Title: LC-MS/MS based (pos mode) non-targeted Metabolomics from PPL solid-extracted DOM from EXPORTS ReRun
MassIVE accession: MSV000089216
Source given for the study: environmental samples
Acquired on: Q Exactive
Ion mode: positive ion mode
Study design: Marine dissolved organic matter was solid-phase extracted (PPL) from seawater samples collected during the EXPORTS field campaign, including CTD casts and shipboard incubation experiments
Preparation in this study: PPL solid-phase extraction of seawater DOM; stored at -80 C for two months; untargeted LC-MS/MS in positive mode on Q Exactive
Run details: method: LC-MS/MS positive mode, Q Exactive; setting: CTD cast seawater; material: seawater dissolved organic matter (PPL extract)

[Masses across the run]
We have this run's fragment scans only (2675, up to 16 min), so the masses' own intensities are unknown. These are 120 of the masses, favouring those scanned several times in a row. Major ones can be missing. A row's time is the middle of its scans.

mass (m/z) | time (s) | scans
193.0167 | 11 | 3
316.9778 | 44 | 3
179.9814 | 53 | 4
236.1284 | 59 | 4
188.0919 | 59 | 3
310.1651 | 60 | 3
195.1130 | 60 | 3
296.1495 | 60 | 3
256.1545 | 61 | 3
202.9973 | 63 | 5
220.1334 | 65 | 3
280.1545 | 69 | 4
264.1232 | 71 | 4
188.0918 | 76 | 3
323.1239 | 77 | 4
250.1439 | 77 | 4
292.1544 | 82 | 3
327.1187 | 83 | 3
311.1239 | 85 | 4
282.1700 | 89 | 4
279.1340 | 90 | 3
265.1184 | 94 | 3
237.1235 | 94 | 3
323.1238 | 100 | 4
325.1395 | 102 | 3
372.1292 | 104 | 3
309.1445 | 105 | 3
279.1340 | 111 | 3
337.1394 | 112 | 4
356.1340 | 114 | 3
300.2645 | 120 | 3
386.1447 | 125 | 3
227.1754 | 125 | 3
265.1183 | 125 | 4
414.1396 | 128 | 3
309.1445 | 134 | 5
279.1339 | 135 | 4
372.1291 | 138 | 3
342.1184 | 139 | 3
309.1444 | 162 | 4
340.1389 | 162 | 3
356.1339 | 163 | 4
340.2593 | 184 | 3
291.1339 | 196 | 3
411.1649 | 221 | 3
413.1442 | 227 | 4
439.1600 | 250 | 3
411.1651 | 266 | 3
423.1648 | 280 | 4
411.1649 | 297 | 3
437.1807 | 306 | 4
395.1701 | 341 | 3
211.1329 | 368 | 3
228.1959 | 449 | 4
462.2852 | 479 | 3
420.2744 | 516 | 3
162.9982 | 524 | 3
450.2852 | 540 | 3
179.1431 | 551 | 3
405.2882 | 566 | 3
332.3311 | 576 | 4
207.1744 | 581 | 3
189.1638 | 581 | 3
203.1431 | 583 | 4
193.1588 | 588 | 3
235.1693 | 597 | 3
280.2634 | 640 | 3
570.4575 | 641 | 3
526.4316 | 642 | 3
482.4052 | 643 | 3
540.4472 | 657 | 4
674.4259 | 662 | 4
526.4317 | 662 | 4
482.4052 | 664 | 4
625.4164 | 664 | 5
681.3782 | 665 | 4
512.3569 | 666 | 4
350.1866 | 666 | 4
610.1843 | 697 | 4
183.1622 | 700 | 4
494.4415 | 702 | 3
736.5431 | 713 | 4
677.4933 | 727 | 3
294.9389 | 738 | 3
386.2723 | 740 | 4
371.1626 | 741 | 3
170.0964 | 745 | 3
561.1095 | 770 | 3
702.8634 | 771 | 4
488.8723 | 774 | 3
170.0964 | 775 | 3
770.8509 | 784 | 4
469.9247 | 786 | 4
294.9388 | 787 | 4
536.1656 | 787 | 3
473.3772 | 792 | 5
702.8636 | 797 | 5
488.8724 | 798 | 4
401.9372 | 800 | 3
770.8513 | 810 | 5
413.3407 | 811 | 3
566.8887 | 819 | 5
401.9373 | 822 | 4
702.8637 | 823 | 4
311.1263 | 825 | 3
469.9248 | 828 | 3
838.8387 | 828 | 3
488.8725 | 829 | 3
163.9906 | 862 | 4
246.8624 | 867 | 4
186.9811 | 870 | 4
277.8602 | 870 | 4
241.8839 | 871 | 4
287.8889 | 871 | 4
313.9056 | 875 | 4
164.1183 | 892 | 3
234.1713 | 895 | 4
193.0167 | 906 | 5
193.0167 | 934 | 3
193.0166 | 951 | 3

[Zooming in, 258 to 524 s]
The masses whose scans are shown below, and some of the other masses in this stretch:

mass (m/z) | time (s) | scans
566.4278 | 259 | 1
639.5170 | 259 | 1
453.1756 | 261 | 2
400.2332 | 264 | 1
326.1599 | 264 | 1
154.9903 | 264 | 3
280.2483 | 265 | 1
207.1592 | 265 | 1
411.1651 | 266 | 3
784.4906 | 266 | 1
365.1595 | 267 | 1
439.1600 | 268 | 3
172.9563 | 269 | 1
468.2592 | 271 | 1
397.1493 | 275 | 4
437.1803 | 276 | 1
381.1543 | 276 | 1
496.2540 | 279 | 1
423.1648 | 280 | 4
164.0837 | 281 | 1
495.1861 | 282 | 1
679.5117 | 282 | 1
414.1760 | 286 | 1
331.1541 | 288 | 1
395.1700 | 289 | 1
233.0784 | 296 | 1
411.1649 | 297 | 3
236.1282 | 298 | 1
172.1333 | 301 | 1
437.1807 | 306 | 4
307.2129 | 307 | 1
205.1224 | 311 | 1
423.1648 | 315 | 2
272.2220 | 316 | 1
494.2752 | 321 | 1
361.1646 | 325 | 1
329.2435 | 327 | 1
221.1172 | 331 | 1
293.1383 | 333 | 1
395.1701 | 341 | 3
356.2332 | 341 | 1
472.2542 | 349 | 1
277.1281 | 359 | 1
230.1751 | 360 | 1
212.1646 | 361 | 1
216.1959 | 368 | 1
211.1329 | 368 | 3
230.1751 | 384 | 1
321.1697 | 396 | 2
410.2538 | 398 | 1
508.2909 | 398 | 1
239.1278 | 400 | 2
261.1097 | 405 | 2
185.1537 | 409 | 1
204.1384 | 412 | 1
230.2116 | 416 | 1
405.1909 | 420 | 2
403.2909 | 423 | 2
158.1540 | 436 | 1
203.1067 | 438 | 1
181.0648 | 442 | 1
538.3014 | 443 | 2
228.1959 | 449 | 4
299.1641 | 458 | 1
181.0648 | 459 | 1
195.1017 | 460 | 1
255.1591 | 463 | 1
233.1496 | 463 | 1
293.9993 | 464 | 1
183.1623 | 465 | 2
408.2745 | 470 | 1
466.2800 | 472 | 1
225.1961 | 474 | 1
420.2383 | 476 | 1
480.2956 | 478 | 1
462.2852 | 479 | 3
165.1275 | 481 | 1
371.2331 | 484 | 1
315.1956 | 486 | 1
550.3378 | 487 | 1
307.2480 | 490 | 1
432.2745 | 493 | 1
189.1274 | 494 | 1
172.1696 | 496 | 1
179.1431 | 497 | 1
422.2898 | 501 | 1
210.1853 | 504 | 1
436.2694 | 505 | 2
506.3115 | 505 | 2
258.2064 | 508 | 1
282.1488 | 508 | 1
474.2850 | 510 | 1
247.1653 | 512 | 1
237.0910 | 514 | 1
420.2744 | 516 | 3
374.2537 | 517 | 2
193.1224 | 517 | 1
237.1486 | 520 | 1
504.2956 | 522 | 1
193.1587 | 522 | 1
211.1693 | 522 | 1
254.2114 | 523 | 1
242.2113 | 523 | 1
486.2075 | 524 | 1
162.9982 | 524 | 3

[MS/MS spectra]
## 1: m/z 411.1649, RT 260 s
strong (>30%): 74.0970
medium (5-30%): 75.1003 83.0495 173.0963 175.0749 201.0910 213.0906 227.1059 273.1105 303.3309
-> Ion C20H27O9+, likely [M+H]+ of C20H26O9; structure open. This scan alone may not settle the call. Confidence 0.92.
Chance of each structure for C20H26O9 [M+H]+: 0.16 Bruceine D, CC1=CC(=O)C(O)C2(C)C1CC1OC(=O)C(O)C3(O)C4(C)OCC13C2C(O)C4O; 0.05 13,21-dihydroeurycomanone, CC1=CC(=O)C(O)C2(C)C1CC1OC(=O)C(O)C3(O)C(C)C(O)C4(O)OCC13C42; 0.79 none of these

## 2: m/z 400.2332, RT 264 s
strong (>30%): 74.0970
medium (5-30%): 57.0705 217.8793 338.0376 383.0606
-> Best ion formula, uncertain: C20H34NO7+. This ion alone may not settle the call. Confidence 0.79.

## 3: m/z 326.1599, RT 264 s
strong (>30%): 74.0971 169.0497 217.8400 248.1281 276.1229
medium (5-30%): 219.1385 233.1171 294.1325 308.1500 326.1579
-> Neutral losses: H2O to 308.1500. Assigned ions: 276.1229 C15H18NO4+, 74.0971 C4H12N+. Ion C16H24NO6+, likely [M+H]+ of C16H23NO6; structure open. Confidence 0.76.

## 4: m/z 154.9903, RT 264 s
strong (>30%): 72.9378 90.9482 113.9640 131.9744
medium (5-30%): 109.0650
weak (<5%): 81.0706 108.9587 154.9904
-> Likely inorganic or metal-containing ion. Confidence 0.80.

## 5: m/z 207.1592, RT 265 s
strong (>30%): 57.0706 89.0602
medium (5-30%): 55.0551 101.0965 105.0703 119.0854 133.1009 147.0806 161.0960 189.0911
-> [M+H]+ of C10H22O4; probably Triethylene glycol monobutyl ether, CCCCOCCOCCOCCO or a near isomer. Confidence 0.74.
Chance of each structure for C10H22O4 [M+H]+: 0.49 Triethylene glycol monobutyl ether, CCCCOCCOCCOCCO; 0.51 none of these

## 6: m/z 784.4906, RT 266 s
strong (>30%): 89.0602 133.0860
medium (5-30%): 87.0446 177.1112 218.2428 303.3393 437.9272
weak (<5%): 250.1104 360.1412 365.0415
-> Likely HO-PEG17-OH, OCCOCCOCCOCCOCCOCCOCCOCCOCCOCCOCCOCCOCCOCCOCCOCCOCCO (C34H70O18, [M+NH4]+). Confidence 0.83. Likely class: Organooxygen compounds.
Chance of each structure for C34H70O18 [M+NH4]+: 0.83 HO-PEG17-OH, OCCOCCOCCOCCOCCOCCOCCOCCOCCOCCOCCOCCOCCOCCOCCOCCOCCO; 0.17 none of these

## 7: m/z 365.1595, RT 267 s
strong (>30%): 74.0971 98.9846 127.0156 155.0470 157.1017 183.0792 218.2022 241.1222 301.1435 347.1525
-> Neutral losses: CH2O2 + H2O to 301.1435. Ion C19H25O7+, likely [M+H]+ of C19H24O7; structure open. This scan alone may not settle the call. Confidence 0.79.

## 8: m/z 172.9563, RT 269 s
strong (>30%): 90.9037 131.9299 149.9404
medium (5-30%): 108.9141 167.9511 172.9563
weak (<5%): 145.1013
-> Likely inorganic or metal-containing ion. Confidence 0.80.

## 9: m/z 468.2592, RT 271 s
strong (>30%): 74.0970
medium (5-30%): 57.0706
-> Small ions: 74.0970 C4H12N+. Formula candidates: C24H38NO8+ 0.54.

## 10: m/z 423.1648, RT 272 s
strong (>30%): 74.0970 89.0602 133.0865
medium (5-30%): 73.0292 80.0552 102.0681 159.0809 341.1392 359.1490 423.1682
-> Neutral losses: CH2O2 + H2O to 359.1490. Best ion formula, uncertain: C21H27O9+. Confidence 0.65.

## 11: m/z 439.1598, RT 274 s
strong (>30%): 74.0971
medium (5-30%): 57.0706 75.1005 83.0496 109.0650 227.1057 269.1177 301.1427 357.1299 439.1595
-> Best ion formula, uncertain: C21H27O10+. This scan alone may not settle the call. Some main peaks are unassigned, so the spectrum may be mixed.

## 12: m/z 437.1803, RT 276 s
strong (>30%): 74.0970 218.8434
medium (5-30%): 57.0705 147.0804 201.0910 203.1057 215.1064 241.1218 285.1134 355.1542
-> Ion C22H29O9+, likely [M+H]+ of C22H28O9; structure open. This scan alone may not settle the call. Confidence 0.78.

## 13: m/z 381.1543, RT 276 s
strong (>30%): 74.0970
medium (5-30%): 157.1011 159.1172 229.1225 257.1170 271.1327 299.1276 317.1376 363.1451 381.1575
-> Neutral losses: H2O to 363.1451. Ion C19H25O8+, likely [M+H]+ of C19H24O8; structure open. Confidence 0.96.

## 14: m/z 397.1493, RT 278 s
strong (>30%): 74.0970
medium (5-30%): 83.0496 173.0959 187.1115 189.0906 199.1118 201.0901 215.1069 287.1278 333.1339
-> Neutral losses: CH2O2 + H2O to 333.1339. Peaks explained: 287.1278 C17H19O4+, 215.1069 C14H15O2+, 189.0906 C12H13O2+, 187.1115 C13H15O+, 173.0959 C12H13O+, 83.0496 C5H7O+. Ion C19H25O9+, likely [M+H]+ of C19H24O9; structure open. Confidence 0.89.

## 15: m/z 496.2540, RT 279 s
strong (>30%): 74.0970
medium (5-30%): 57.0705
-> Peaks explained: 74.0970 C4H12N+, 57.0705 C4H9+. Best ion formula, uncertain: C25H38NO9+. Confidence 0.83. Likely class: Carboxylic acids and derivatives.

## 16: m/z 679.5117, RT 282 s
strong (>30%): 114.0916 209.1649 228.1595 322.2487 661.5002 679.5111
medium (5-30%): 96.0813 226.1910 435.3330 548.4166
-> The ion is C36H67N6O6+. Confidence 0.90. Likely class: Lactams.

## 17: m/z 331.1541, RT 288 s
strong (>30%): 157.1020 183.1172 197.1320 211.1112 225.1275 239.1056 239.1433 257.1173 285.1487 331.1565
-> The ion is C19H23O5+. Confidence 1.00.

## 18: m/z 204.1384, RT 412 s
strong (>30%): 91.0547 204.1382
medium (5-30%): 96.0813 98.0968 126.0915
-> Assigned ions: 126.0915 C7H12NO+, 98.0968 C6H12N+, 96.0813 C6H10N+, 91.0547 C7H7+. Ion C13H18NO+, likely [M+H]+ of C13H17NO; structure open. Confidence 0.96.

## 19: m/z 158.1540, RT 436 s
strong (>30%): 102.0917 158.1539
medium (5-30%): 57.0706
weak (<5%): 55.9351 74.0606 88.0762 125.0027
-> Fragments: 102.0917 C5H12NO+, 57.0706 C4H9+. Ion C9H20NO+, likely [M+H]+ of C9H19NO; structure open. Confidence 0.95.

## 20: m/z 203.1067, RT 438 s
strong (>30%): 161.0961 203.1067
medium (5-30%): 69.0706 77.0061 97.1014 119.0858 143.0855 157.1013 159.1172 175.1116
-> Assigned product ions: 175.1116 C12H15O+, 161.0961 C11H13O+, 157.1013 C12H13+, 143.0855 C11H11+, 119.0858 C9H11+, 69.0706 C5H9+. The ion is C13H15O2+. Confidence 1.00.

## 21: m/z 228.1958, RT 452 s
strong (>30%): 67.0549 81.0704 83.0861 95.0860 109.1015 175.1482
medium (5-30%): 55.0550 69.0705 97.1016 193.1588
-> The ion is C13H26NO2+. Confidence 1.00. Likely class: Fatty Acyls.

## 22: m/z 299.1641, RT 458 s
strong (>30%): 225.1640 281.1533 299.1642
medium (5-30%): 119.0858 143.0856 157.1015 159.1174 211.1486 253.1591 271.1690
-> The ion is C19H23O3+. Confidence 1.00.

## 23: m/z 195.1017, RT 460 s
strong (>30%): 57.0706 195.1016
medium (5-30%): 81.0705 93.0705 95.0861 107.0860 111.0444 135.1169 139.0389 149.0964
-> Ion C11H15O3+, likely [M+H]+ of C11H14O3; structure open. Confidence 0.94.

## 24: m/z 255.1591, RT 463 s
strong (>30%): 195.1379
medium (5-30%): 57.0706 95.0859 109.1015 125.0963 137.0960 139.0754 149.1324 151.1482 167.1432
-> Fragments: 195.1379 C12H19O2+, 139.0754 C8H11O2+, 109.1015 C8H13+, 57.0706 C4H9+. Ion C14H23O4+, likely [M+H]+ of C14H22O4; structure open. Confidence 0.91.

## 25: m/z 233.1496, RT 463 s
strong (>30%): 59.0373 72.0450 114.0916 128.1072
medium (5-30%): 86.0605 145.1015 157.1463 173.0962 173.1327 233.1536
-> Ion C10H21N2O4+, likely [M+H]+ of C10H20N2O4; structure open. Confidence 0.97.

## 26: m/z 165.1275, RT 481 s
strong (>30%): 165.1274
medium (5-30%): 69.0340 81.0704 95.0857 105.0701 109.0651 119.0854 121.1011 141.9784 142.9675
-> Assigned product ions: 121.1011 C9H13+, 119.0854 C9H11+, 109.0651 C7H9O+, 105.0701 C8H9+, 81.0704 C6H9+, 69.0340 C4H5O+. The ion is C11H17O+. Confidence 1.00.

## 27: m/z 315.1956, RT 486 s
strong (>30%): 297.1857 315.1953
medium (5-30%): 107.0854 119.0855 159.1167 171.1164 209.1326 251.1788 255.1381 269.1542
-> Assigned ions: 297.1857 C20H25O2+, 269.1542 C18H21O2+, 209.1326 C16H17+, 171.1164 C13H15+, 159.1167 C12H15+, 119.0855 C9H11+. The ion is C20H27O3+. Confidence 1.00.

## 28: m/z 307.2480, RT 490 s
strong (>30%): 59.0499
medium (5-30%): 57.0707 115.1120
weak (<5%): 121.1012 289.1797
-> Ion C16H35O5+, likely [M+H]+ of C16H34O5; structure open. Confidence 0.94. Likely class: Organooxygen compounds.

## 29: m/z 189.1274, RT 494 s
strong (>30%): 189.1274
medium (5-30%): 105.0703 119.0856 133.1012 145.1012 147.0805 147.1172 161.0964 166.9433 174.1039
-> The ion is C13H17O+. Confidence 1.00.

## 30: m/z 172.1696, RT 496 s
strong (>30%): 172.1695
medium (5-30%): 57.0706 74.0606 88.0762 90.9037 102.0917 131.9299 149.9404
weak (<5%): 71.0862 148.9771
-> Ion C10H22NO+, likely [M+H]+ of C10H21NO; structure open. Confidence 0.99.
Chance of each structure for C10H21NO [M+H]+: 0.49 Decanamide, CCCCCCCCCC(N)=O; 0.51 none of these

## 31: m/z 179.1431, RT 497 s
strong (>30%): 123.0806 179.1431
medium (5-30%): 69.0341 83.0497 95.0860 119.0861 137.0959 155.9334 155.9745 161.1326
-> Ion C12H19O+, likely [M+H]+ of C12H18O; structure open. Confidence 0.94.

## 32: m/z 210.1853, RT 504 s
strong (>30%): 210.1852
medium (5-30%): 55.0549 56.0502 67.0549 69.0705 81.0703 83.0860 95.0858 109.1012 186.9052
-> Fragments: 95.0858 C7H11+, 81.0703 C6H9+. The ion is C13H24NO+. Confidence 0.99.

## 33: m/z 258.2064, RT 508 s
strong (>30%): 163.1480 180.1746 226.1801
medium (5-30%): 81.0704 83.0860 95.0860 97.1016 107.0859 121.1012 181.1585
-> Assigned ions: 226.1801 C13H24NO2+, 180.1746 C12H22N+, 163.1480 C12H19+. Ion C14H28NO3+, likely [M+H]+ of C14H27NO3; structure open. Confidence 0.97. Likely class: Fatty Acyls.
Chance of each structure for C14H27NO3 [M+H]+: 0.09 COC(=O)CCCCCCCCCCCC(N)=O (in silico); 0.03 14-amino-14-oxotetradecanoic acid, NC(=O)CCCCCCCCCCCCC(=O)O (in silico); 0.88 none of these

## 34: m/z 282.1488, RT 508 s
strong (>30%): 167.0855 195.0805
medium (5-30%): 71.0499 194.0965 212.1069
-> Ion C18H20NO2+, likely [M+H]+ of C18H19NO2; structure open. Confidence 0.97.
Chance of each structure for C18H19NO2 [M+H]+: 0.07 CCCC(=O)NC(C(=O)c1ccccc1)c1ccccc1 (in silico); 0.05 2-methyl-N-(2-oxo-1,2-diphenylethyl)propanamide, CC(C)C(=O)NC(C(=O)c1ccccc1)c1ccccc1; 0.88 none of these

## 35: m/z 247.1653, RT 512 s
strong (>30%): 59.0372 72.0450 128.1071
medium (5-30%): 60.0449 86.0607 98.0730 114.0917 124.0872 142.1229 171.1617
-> Fragments: 128.1071 C7H14NO+, 72.0450 C3H6NO+. Ion C11H23N2O4+, likely [M+H]+ of C11H22N2O4; structure open. Confidence 0.98.
Chance of each structure for C11H22N2O4 [M+H]+: 0.10 NC(=O)CCCCCCCCCCO[N+](=O)[O-] (in silico); 0.90 none of these

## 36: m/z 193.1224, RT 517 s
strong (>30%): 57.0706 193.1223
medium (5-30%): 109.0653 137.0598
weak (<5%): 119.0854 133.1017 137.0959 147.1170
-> Ion C12H17O2+, likely [M+H]+ of C12H16O2; structure open. Confidence 0.95. Likely class: Benzene and substituted derivatives.
Chance of each structure for C12H16O2 [M+H]+: 0.10 3-tert-butyl-4-methoxybenzaldehyde, COc1ccc(C=O)cc1C(C)(C)C; 0.05 5-tert-butyl-2-methoxybenzaldehyde, COc1ccc(C(C)(C)C)cc1C=O; 0.85 none of these

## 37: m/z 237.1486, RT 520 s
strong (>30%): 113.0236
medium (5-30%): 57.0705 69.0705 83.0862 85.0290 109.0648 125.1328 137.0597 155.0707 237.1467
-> Fragments: 137.0597 C8H9O2+, 113.0236 C5H5O3+, 85.0290 C4H5O2+, 69.0705 C5H9+. The ion is C14H21O3+. Confidence 0.99.

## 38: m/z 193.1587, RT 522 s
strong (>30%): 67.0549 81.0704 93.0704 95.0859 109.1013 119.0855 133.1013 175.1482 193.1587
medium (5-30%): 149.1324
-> Peaks explained: 175.1482 C13H19+, 95.0859 C7H11+, 81.0704 C6H9+. The ion is C13H21O+. Possibly formed in the source. Confidence 1.00.

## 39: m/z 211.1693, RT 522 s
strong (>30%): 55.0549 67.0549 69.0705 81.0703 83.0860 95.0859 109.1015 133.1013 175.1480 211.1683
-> Neutral losses: 2 H2O to 175.1480. Likely the lipid FA 13:1;O (C13H24O3, [M+H-H2O]+). Confidence 0.74.

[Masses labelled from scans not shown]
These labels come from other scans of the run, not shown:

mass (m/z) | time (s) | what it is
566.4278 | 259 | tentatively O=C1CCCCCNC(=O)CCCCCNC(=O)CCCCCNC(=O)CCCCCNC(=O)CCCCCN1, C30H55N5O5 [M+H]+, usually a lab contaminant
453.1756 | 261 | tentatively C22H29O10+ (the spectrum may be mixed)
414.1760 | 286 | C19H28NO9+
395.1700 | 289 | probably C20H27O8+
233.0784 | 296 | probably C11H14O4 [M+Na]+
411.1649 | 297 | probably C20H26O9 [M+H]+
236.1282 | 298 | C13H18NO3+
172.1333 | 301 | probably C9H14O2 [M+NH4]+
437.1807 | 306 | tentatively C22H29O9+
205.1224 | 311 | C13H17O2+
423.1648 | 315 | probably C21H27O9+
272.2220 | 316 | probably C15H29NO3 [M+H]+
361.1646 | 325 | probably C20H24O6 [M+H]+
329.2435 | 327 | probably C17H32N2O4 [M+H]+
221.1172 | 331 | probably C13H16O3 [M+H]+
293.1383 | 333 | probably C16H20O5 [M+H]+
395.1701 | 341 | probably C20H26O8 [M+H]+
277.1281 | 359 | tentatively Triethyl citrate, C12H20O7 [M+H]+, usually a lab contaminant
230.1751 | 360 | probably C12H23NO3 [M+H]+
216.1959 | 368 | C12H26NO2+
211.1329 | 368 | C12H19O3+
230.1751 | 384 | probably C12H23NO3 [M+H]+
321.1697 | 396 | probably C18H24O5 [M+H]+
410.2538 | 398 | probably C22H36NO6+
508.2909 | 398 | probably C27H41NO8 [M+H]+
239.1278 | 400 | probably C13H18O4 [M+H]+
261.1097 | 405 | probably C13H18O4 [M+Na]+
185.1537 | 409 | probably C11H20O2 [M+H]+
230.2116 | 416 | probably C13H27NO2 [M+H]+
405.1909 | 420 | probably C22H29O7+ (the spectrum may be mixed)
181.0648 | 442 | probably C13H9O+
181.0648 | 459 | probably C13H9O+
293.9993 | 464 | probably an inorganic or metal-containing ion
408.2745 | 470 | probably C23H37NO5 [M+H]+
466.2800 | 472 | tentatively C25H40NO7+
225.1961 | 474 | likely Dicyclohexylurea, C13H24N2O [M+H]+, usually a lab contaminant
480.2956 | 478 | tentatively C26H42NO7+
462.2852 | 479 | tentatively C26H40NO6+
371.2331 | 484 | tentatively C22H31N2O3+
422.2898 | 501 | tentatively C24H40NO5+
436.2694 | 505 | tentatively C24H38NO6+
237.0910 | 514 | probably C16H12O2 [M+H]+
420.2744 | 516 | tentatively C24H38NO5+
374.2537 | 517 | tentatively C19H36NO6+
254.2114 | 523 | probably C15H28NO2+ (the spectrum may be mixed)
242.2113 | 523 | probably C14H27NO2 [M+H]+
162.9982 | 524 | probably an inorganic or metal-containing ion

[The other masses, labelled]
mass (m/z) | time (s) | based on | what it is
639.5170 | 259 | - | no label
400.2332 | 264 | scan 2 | tentatively C20H34NO7+
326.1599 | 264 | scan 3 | probably C16H23NO6 [M+H]+
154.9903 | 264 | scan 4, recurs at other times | probably an inorganic or metal-containing ion (perhaps background, or a peak's tail)
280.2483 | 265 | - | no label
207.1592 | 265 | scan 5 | likely Triethylene glycol monobutyl ether or an isomer, C10H22O4 [M+H]+, usually a lab contaminant
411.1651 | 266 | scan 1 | probably C20H26O9 [M+H]+
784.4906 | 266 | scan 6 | likely HO-PEG17-OH, C34H70O18 [M+NH4]+, usually a lab contaminant
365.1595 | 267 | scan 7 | probably C19H24O7 [M+H]+
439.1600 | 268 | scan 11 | tentatively C21H27O10+ (the spectrum may be mixed)
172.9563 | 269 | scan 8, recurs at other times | probably an inorganic or metal-containing ion (perhaps background, or a peak's tail)
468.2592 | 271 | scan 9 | no label
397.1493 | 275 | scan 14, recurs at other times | probably C19H24O9 [M+H]+ (perhaps background, or a peak's tail)
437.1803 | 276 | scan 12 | probably C22H28O9 [M+H]+
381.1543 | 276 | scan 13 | probably C19H24O8 [M+H]+
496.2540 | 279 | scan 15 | tentatively C25H38NO9+
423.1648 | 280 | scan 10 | tentatively C21H27O9+
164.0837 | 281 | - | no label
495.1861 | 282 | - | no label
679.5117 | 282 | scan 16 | C36H67N6O6+
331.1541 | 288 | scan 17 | C19H23O5+
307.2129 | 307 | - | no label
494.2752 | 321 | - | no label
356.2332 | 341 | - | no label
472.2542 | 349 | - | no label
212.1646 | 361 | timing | probably [M+H-H2O]+ of the molecule that gives 230.1751 (C12H23NO3)
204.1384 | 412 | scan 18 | probably C13H17NO [M+H]+
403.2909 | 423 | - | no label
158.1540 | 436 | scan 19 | probably C9H19NO [M+H]+
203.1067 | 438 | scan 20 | C13H15O2+
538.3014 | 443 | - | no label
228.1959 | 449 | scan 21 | C13H26NO2+
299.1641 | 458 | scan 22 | C19H23O3+
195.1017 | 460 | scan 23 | probably C11H14O3 [M+H]+
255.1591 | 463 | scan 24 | probably C14H22O4 [M+H]+
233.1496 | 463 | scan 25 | probably C10H20N2O4 [M+H]+
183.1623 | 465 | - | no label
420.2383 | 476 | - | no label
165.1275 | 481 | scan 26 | C11H17O+
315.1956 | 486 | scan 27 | C20H27O3+
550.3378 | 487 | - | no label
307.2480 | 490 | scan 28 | probably C16H34O5 [M+H]+
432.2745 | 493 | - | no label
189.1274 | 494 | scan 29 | C13H17O+
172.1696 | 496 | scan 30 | probably C10H21NO [M+H]+
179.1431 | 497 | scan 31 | probably C12H18O [M+H]+
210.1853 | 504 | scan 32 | C13H24NO+
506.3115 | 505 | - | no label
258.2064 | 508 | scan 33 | probably C14H27NO3 [M+H]+
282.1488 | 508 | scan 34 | probably C18H19NO2 [M+H]+
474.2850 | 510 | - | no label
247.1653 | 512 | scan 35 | probably C11H22N2O4 [M+H]+
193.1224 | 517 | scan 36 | probably C12H16O2 [M+H]+
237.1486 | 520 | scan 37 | C14H21O3+
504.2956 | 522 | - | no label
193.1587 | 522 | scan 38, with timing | probably [M+H-2H2O]+ of the molecule that gives 211.1693 (likely FA 13:1;O)
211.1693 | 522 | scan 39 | likely FA 13:1;O, C13H24O3 [M+H-H2O]+
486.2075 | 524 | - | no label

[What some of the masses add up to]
- At 360 s, 2 masses probably come from one molecule, C12H23NO3: 230.1751 [M+H]+ and 212.1646 [M+H-H2O]+.
- At 522 s, 2 masses probably come from one molecule, likely FA 13:1;O (C13H24O3): 211.1693 [M+H-H2O]+ and 193.1587 [M+H-2H2O]+.